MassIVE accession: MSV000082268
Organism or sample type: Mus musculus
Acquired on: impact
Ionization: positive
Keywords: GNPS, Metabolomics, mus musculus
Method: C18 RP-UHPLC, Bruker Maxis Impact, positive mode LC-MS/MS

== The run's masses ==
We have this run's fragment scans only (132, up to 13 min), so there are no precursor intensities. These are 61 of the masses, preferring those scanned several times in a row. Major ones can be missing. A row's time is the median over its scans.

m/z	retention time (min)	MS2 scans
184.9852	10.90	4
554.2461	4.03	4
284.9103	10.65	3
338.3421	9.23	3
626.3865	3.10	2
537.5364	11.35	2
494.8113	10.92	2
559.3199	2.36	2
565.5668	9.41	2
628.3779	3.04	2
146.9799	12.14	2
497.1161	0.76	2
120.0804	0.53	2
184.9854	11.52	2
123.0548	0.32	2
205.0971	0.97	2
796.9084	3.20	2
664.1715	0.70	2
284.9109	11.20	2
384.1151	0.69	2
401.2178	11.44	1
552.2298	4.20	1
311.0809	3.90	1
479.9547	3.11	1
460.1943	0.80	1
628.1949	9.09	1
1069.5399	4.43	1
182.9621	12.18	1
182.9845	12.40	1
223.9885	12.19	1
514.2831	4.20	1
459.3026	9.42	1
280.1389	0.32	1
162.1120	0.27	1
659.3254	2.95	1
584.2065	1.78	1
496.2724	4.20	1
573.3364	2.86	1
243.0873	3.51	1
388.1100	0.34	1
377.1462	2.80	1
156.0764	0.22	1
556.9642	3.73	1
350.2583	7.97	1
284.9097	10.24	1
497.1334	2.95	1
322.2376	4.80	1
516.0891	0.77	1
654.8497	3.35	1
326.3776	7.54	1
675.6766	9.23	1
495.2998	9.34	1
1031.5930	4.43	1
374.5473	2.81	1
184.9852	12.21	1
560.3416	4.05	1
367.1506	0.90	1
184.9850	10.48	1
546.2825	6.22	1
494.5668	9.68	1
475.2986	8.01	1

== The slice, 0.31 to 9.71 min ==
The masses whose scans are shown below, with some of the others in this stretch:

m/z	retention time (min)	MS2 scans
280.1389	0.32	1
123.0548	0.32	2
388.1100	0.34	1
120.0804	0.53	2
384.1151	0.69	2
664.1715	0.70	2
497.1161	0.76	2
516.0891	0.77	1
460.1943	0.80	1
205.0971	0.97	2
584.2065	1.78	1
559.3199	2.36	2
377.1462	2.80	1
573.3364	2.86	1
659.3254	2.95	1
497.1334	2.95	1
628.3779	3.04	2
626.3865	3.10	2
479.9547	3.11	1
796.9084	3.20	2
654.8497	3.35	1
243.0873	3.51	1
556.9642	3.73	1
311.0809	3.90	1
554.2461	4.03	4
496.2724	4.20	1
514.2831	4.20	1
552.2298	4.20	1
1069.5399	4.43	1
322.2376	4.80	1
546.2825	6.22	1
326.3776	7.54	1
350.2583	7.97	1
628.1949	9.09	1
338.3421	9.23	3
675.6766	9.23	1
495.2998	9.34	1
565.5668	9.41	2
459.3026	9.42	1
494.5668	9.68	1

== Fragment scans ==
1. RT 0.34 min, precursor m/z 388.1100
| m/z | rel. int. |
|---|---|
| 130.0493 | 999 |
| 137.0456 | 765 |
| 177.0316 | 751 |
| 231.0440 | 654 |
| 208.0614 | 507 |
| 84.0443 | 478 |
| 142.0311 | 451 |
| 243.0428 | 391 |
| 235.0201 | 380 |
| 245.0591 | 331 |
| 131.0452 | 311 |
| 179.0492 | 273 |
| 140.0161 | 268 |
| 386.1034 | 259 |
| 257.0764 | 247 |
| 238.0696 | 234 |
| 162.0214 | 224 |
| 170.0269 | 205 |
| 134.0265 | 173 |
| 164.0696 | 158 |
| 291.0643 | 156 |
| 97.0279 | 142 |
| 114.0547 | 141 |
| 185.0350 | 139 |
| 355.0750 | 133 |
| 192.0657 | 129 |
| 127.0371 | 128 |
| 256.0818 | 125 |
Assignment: Small ions: 130.0493 C5H8NO3+, 114.0547 C5H8NO2+, 84.0443 C4H6NO+. Commonly read as 84.0443 (glutamate or glutamine fragment), though other structures fit.

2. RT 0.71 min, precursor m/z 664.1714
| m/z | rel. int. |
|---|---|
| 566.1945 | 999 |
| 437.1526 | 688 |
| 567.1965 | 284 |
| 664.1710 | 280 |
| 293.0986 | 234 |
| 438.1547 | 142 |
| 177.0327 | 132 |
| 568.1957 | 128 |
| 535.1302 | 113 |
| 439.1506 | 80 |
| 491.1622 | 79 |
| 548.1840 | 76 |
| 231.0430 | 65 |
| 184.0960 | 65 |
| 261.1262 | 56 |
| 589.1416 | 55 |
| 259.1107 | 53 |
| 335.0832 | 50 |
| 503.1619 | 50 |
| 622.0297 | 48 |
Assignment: Precursor loses H3PO4 to 566.1945, C5H7NO3 to 535.1302.

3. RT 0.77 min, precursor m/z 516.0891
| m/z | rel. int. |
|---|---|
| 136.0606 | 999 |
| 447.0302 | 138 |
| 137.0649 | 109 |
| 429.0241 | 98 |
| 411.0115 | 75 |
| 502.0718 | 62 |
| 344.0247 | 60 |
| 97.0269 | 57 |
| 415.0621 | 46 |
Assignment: Tentatively CC(O)C(O)COP(=O)(O)OP(=O)(O)OCC1OC(n2cnc3c(N)ncnc32)C(O)C1O (C14H23N5O12P2, [M+H]+).
Peak formulas, by exact mass: 447.0302: C10H17N4O12P2+ (C4H7N lost); 502.0718: C13H22N5O12P2+ (CH2 lost)
Possible structures for C14H23N5O12P2 [M+H]+ (probability): CC(O)C(O)COP(=O)(O)OP(=O)(O)OCC1OC(n2cnc3c(N)ncnc32)C(O)C1O (50%); other (50%)

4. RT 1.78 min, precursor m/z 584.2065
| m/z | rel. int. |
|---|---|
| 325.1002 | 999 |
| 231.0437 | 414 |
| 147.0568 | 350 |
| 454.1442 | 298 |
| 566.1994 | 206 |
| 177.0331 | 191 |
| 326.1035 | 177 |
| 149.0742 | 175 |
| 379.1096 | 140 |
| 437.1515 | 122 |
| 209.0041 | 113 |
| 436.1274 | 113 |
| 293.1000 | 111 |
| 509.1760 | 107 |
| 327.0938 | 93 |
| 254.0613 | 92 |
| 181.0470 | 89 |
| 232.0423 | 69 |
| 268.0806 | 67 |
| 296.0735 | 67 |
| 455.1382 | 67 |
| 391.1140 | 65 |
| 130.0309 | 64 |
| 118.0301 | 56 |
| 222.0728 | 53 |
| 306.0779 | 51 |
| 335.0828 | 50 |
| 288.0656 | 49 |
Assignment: Best ion formula, uncertain: C21H38N5O10S2+.
Peak formulas, by exact mass: 130.0309: C5H8NOS+; 149.0742: C5H13N2OS+; 181.0470: C5H13N2OS2+; 454.1442: C20H28N3O5S2+

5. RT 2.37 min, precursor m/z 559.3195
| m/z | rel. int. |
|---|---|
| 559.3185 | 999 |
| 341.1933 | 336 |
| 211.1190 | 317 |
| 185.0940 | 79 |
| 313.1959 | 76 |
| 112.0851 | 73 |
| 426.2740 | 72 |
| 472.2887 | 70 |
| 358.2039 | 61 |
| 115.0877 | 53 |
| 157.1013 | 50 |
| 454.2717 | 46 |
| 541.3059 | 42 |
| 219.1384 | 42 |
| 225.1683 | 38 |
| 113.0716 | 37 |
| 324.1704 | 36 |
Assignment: Likely formula C23H42N8O8 ([M+H]+, ion C23H43N8O8+).
Peak formulas, by exact mass: 113.0716: C5H9N2O+; 157.1013: C12H13+; 185.0940: C11H11N3+•; 211.1190: C9H15N4O2+; 219.1384: C14H19O2+; 225.1683: C9H19N7+•; 358.2039: C10H28N7O7+; 541.3059: C23H41N8O7+ (H2O lost); 559.3185: C23H43N8O8+ (precursor)

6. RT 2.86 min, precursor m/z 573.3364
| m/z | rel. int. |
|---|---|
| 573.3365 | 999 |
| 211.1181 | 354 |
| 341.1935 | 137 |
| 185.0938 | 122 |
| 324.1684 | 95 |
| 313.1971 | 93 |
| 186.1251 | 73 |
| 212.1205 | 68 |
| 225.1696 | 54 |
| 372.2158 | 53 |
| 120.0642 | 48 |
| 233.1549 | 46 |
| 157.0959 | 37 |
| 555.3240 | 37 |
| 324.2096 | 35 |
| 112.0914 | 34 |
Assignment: Likely formula C24H44N8O8 ([M+H]+, ion C24H45N8O8+).
Peak formulas, by exact mass: 157.0959: C7H13N2O2+; 185.0938: C11H11N3+•; 225.1696: C11H21N4O+; 324.1684: C16H24N2O5+•; 555.3240: C24H43N8O7+ (H2O lost); 573.3365: C24H45N8O8+ (precursor)

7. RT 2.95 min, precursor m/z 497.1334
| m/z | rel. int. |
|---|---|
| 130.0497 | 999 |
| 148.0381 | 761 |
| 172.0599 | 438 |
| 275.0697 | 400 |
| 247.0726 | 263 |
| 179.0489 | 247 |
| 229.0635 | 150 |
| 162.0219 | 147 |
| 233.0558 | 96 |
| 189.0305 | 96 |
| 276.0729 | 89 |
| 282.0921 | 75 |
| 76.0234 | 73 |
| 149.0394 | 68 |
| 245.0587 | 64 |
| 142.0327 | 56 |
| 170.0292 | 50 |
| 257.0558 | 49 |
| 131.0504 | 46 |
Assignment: Likely formula C20H24N4O9S ([M+H]+, ion C20H25N4O9S+).
Peak formulas, by exact mass: 130.0497: C5H8NO3+; 142.0327: C6H8NOS+; 148.0381: C8H6NO2+; 162.0219: C5H8NO3S+; 170.0292: C3H8NO7+; 172.0599: C7H10NO4+; 247.0726: C9H15N2O4S+
Possible structures for C20H24N4O9S [M+H]+ (probability): CC(=O)NC(CCC(=O)NC(CSC(=O)c1ccccc1NC=O)C(=O)NCC(=O)O)C(=O)O (in silico) (10%); other (90%)

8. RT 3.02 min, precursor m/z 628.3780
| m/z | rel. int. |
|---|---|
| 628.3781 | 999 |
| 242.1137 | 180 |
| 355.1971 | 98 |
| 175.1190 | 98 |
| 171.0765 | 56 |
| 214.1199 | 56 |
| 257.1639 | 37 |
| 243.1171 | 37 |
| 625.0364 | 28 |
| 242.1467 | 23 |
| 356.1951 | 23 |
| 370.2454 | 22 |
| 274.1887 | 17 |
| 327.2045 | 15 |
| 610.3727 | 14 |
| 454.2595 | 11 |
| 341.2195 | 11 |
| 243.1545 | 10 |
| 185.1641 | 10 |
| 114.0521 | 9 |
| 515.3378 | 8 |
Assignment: Likely formula C27H49N9O8 ([M+H]+, ion C27H50N9O8+).
Peak formulas, by exact mass: 171.0765: C7H11N2O3+; 175.1190: C6H15N4O2+; 185.1641: C10H21N2O+; 257.1639: C16H21N2O+; 355.1971: C16H27N4O5+; 454.2595: C16H36N7O8+ (C11H14N2 lost); 628.3781: C27H50N9O8+ (precursor)

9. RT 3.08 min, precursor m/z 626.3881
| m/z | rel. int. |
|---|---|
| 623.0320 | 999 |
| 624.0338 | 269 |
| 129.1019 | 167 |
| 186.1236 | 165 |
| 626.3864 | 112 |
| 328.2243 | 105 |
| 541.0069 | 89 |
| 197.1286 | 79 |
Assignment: Likely formula C29H51N7O8 ([M+H]+, ion C29H52N7O8+). Much of the strong signal is not assigned to this ion.

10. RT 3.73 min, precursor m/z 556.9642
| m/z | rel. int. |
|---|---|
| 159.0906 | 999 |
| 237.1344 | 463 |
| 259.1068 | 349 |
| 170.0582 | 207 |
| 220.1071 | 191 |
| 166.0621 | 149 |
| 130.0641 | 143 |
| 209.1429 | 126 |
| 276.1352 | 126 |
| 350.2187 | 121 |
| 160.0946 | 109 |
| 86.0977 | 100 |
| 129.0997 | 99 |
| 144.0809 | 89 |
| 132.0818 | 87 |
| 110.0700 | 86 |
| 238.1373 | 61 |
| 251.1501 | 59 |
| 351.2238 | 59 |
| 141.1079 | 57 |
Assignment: Small ions: 159.0906 C10H11N2+, 144.0809 C10H10N+, 130.0641 C9H8N+. Commonly read as 159.0906 (tryptophan immonium), though other structures fit.

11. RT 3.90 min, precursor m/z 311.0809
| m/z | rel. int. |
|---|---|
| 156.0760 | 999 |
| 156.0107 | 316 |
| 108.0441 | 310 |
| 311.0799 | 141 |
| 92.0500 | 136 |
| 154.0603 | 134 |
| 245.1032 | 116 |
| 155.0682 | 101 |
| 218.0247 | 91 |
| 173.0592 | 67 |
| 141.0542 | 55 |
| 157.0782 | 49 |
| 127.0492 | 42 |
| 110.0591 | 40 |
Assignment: Likely Sulfadimethoxine, COc1cc(NS(=O)(=O)c2ccc(N)cc2)nc(OC)n1 (C12H14N4O4S, [M+H]+).
Peak formulas, by exact mass: 92.0500: C6H6N+ from *c1ccc(N)cc1; 108.0441: C6H6NO+; 110.0591: C6H8NO+; 127.0492: C5H7N2O2+ (C7H8N2O2S lost); 141.0542: C7H9O3+ (C5H6N4OS lost); 154.0603: C6H8N3O2+ from *Nc1cc(OC)nc(OC)n1; 155.0682: C6H9N3O2+•; 156.0107: C6H6NO2S+ from *S(=O)(=O)c1ccc(N)cc1; 156.0760: C6H10N3O2+ from *Nc1cc(OC)nc(OC)n1; 245.1032: C12H13N4O2+ (H2O2S lost); 311.0799: C12H15N4O4S+ (precursor)
Possible structures for C12H14N4O4S [M+H]+ (probability): Sulfadimethoxine, COc1cc(NS(=O)(=O)c2ccc(N)cc2)nc(OC)n1 (78%); sulphamoprine, COc1cc(OC)nc(NS(=O)(=O)c2ccc(N)cc2)n1 (9%); Sulfadoxine, COc1ncnc(NS(=O)(=O)c2ccc(N)cc2)c1OC (5%); other (8%)

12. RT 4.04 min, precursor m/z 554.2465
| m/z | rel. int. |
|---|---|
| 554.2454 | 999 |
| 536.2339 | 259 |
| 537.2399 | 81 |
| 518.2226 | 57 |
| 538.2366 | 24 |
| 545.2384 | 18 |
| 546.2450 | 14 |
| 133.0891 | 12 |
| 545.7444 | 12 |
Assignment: Formula candidates: C23H40NO14+ 0.46; C27H37N3NaO8+ 0.09. Precursor loses H2O to 536.2339, 2 H2O to 518.2226.

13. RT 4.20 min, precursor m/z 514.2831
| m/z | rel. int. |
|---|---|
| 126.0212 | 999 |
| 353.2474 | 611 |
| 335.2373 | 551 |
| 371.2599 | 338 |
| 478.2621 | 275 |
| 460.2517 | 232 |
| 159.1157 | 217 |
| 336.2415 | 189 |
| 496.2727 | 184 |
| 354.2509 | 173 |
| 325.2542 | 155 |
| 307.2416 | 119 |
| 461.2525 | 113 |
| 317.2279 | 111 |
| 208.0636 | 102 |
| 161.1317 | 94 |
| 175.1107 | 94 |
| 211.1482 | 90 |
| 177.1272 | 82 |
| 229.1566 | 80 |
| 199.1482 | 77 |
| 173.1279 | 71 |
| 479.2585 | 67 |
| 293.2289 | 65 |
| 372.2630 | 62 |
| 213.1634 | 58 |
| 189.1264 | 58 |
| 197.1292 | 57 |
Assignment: Tentatively 7-oxo-taurodeoxycholate, CC(CCC(=O)NCCS(=O)(=O)O)C1CCC2C3C(=O)CC4CC(O)CCC4(C)C3CC(O)C12C (C26H43NO7S, [M+H]+).
Peak formulas, by exact mass: 126.0212: C2H8NO3S+; 159.1157: C12H15+; 161.1317: C12H17+; 175.1107: C12H15O+; 177.1272: C12H17O+; 189.1264: C13H17O+; 199.1482: C15H19+; 208.0636: C7H14NO4S+; 211.1482: C16H19+; 213.1634: C16H21+; 229.1566: C16H21O+; 293.2289: C19H33S+; 307.2416: C23H31+; 317.2279: C21H33S+ (C5H11NO7 lost); 325.2542: C20H37OS+ (C6H7NO6 lost); 353.2474: C24H33O2+; 371.2599: C21H39O3S+ (C5H5NO4 lost); 460.2517: C26H38NO4S+ (3 H2O lost); 478.2621: C26H40NO5S+ (2 H2O lost); 496.2727: C26H42NO6S+ (H2O lost)
Possible structures for C26H43NO7S [M+H]+ (probability): 7-oxo-taurodeoxycholate, CC(CCC(=O)NCCS(=O)(=O)O)C1CCC2C3C(=O)CC4CC(O)CCC4(C)C3CC(O)C12C (66%); other (34%)

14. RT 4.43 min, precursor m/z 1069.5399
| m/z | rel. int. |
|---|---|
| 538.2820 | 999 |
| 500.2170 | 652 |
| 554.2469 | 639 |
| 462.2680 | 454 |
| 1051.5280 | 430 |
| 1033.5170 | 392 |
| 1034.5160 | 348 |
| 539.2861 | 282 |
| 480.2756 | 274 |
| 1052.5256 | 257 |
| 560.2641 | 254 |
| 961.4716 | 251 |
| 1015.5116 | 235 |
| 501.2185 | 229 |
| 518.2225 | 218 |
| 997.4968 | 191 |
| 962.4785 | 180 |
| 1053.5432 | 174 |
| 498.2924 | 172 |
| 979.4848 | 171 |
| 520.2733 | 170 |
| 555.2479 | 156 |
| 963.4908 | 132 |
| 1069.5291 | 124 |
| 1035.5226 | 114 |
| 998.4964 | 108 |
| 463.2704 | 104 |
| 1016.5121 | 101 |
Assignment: Best ion formula, uncertain: C52H90KN2O14S2+. Another ion of the same compound would help confirm this.
Peak formulas, by exact mass: 979.4848: C52H80KN2O9S2+; 997.4968: C52H82KN2O10S2+; 998.4964: C48H83KN2O13S2+•; 1015.5116: C52H84KN2O11S2+ (3 H2O lost); 1033.5170: C52H86KN2O12S2+ (2 H2O lost); 1051.5280: C52H88KN2O13S2+ (H2O lost)

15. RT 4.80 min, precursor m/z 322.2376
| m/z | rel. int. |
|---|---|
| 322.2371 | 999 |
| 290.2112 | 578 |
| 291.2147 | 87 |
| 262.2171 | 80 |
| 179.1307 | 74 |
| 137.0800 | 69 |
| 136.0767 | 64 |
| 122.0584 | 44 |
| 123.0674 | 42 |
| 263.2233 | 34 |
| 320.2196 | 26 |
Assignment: [M+H]+ of C19H31NO3; a weak lead is methyl 12-(5-hydroxy-6-methyl-2-pyridinyl)dodecanoate, COC(=O)CCCCCCCCCCCc1ccc(O)c(C)n1 or something close to it.
Peak formulas, by exact mass: 179.1307: C11H17NO+•; 262.2171: C17H28NO+ (C2H4O2 lost); 290.2112: C18H28NO2+ (CH4O lost); 322.2371: C19H32NO3+ (precursor)
Possible structures for C19H31NO3 [M+H]+ (probability): methyl 12-(5-hydroxy-6-methyl-2-pyridinyl)dodecanoate, COC(=O)CCCCCCCCCCCc1ccc(O)c(C)n1 (27%); other (73%)

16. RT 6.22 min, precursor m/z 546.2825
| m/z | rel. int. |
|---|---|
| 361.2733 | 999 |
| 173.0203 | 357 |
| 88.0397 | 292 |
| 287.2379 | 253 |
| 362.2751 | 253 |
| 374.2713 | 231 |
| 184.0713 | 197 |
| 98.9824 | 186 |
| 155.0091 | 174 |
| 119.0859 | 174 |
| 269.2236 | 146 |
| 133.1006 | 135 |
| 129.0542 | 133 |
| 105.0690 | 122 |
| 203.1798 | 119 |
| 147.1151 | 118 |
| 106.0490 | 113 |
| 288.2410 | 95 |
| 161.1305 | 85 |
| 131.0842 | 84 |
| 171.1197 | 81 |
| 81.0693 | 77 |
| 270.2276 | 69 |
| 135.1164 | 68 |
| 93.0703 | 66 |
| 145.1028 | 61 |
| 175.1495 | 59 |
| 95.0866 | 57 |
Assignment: Tentatively the lipid LPS 20:4 (C26H44NO9P, [M+H]+).
Peak formulas, by exact mass: 81.0693: C6H9+; 88.0397: C3H6NO2+; 93.0703: C7H9+; 105.0690: C8H9+; 106.0490: C3H8NO3+; 119.0859: C9H11+; 129.0542: C6H9O3+; 131.0842: C10H11+; 133.1006: C10H13+; 135.1164: C10H15+; 155.0091: C3H8O5P+; 173.0203: C3H10O6P+; 203.1798: C15H23+; 287.2379: C20H31O+; 361.2733: C23H37O3+ (C3H8NO6P lost)

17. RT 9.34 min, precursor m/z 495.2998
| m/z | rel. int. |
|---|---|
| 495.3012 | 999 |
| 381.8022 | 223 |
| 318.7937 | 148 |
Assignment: Best ion formula, uncertain: C33H39N2O2+. A better scan would help confirm this.

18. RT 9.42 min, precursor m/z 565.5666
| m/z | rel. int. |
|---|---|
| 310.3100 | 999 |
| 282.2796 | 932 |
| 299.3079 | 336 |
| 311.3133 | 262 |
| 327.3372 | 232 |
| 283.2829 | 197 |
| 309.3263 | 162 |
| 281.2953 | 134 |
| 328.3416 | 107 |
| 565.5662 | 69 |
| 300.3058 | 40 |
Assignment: Likely N-[2-(hexadecanoylamino)ethyl]octadecanamide, CCCCCCCCCCCCCCCCCC(=O)NCCNC(=O)CCCCCCCCCCCCCCC or a close isomer (C36H72N2O2, [M+H]+).
Peak formulas, by exact mass: 281.2953: C18H37N2+; 282.2796: C18H36NO+; 309.3263: C20H41N2+; 310.3100: C20H40NO+; 327.3372: C20H43N2O+; 565.5662: C36H73N2O2+ (precursor)

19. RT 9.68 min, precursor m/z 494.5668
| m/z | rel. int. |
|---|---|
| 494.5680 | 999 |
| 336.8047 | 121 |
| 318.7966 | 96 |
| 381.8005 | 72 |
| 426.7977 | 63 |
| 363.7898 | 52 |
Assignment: Likely inorganic or metal-containing ion.

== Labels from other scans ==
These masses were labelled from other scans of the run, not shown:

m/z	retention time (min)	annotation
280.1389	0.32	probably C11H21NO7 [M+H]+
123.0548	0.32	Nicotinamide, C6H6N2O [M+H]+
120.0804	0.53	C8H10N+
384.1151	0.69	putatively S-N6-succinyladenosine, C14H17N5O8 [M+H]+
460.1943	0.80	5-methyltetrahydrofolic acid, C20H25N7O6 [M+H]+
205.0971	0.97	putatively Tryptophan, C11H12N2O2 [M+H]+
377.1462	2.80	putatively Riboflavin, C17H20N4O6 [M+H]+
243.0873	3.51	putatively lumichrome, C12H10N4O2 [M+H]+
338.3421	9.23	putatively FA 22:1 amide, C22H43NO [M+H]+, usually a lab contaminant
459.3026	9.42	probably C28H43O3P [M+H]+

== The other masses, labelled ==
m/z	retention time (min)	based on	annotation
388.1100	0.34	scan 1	unassigned
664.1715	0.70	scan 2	unassigned
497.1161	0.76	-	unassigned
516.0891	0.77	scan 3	tentatively CC(O)C(O)COP(=O)(O)OP(=O)(O)OCC1OC(n2cnc3c(N)ncnc32)C(O)C1O, C14H23N5O12P2 [M+H]+
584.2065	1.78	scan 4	tentatively C21H38N5O10S2+
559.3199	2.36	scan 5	probably C23H42N8O8 [M+H]+
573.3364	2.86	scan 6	probably C24H44N8O8 [M+H]+
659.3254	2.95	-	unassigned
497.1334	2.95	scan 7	probably C20H24N4O9S [M+H]+
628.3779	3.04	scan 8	probably C27H49N9O8 [M+H]+
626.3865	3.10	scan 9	probably C29H51N7O8 [M+H]+ (the spectrum may be mixed)
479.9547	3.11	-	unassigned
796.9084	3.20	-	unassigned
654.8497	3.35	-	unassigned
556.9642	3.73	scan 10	unassigned
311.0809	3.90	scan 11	likely Sulfadimethoxine, C12H14N4O4S [M+H]+, often an added standard
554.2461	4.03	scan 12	unassigned
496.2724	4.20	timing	probably [M+H-H2O]+ of the molecule that gives 514.2831 (tentatively 7-oxo-taurodeoxycholate)
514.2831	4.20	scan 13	tentatively 7-oxo-taurodeoxycholate, C26H43NO7S [M+H]+
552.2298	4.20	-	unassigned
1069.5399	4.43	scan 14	tentatively C52H90KN2O14S2+
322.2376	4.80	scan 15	tentatively methyl 12-(5-hydroxy-6-methyl-2-pyridinyl)dodecanoate or an isomer, C19H31NO3 [M+H]+
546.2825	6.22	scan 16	tentatively LPS 20:4, C26H44NO9P [M+H]+
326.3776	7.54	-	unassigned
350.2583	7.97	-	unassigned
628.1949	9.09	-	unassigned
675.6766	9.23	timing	probably [2M+H]+ of the molecule that gives 338.3421 (putatively FA 22:1 amide), usually a lab contaminant
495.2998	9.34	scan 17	tentatively C33H39N2O2+
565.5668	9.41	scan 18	likely N-[2-(hexadecanoylamino)ethyl]octadecanamide or an isomer, C36H72N2O2 [M+H]+, usually a lab contaminant
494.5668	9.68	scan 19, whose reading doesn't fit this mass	unassigned

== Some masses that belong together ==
- At 4.20 min, 2 masses probably come from one molecule, tentatively 7-oxo-taurodeoxycholate (C26H43NO7S): 514.2831 [M+H]+ and 496.2724 [M+H-H2O]+.
- At 9.23 min, 2 masses probably come from one molecule, putatively FA 22:1 amide (C22H43NO), usually a lab contaminant: 338.3421 [M+H]+ and 675.6766 [2M+H]+.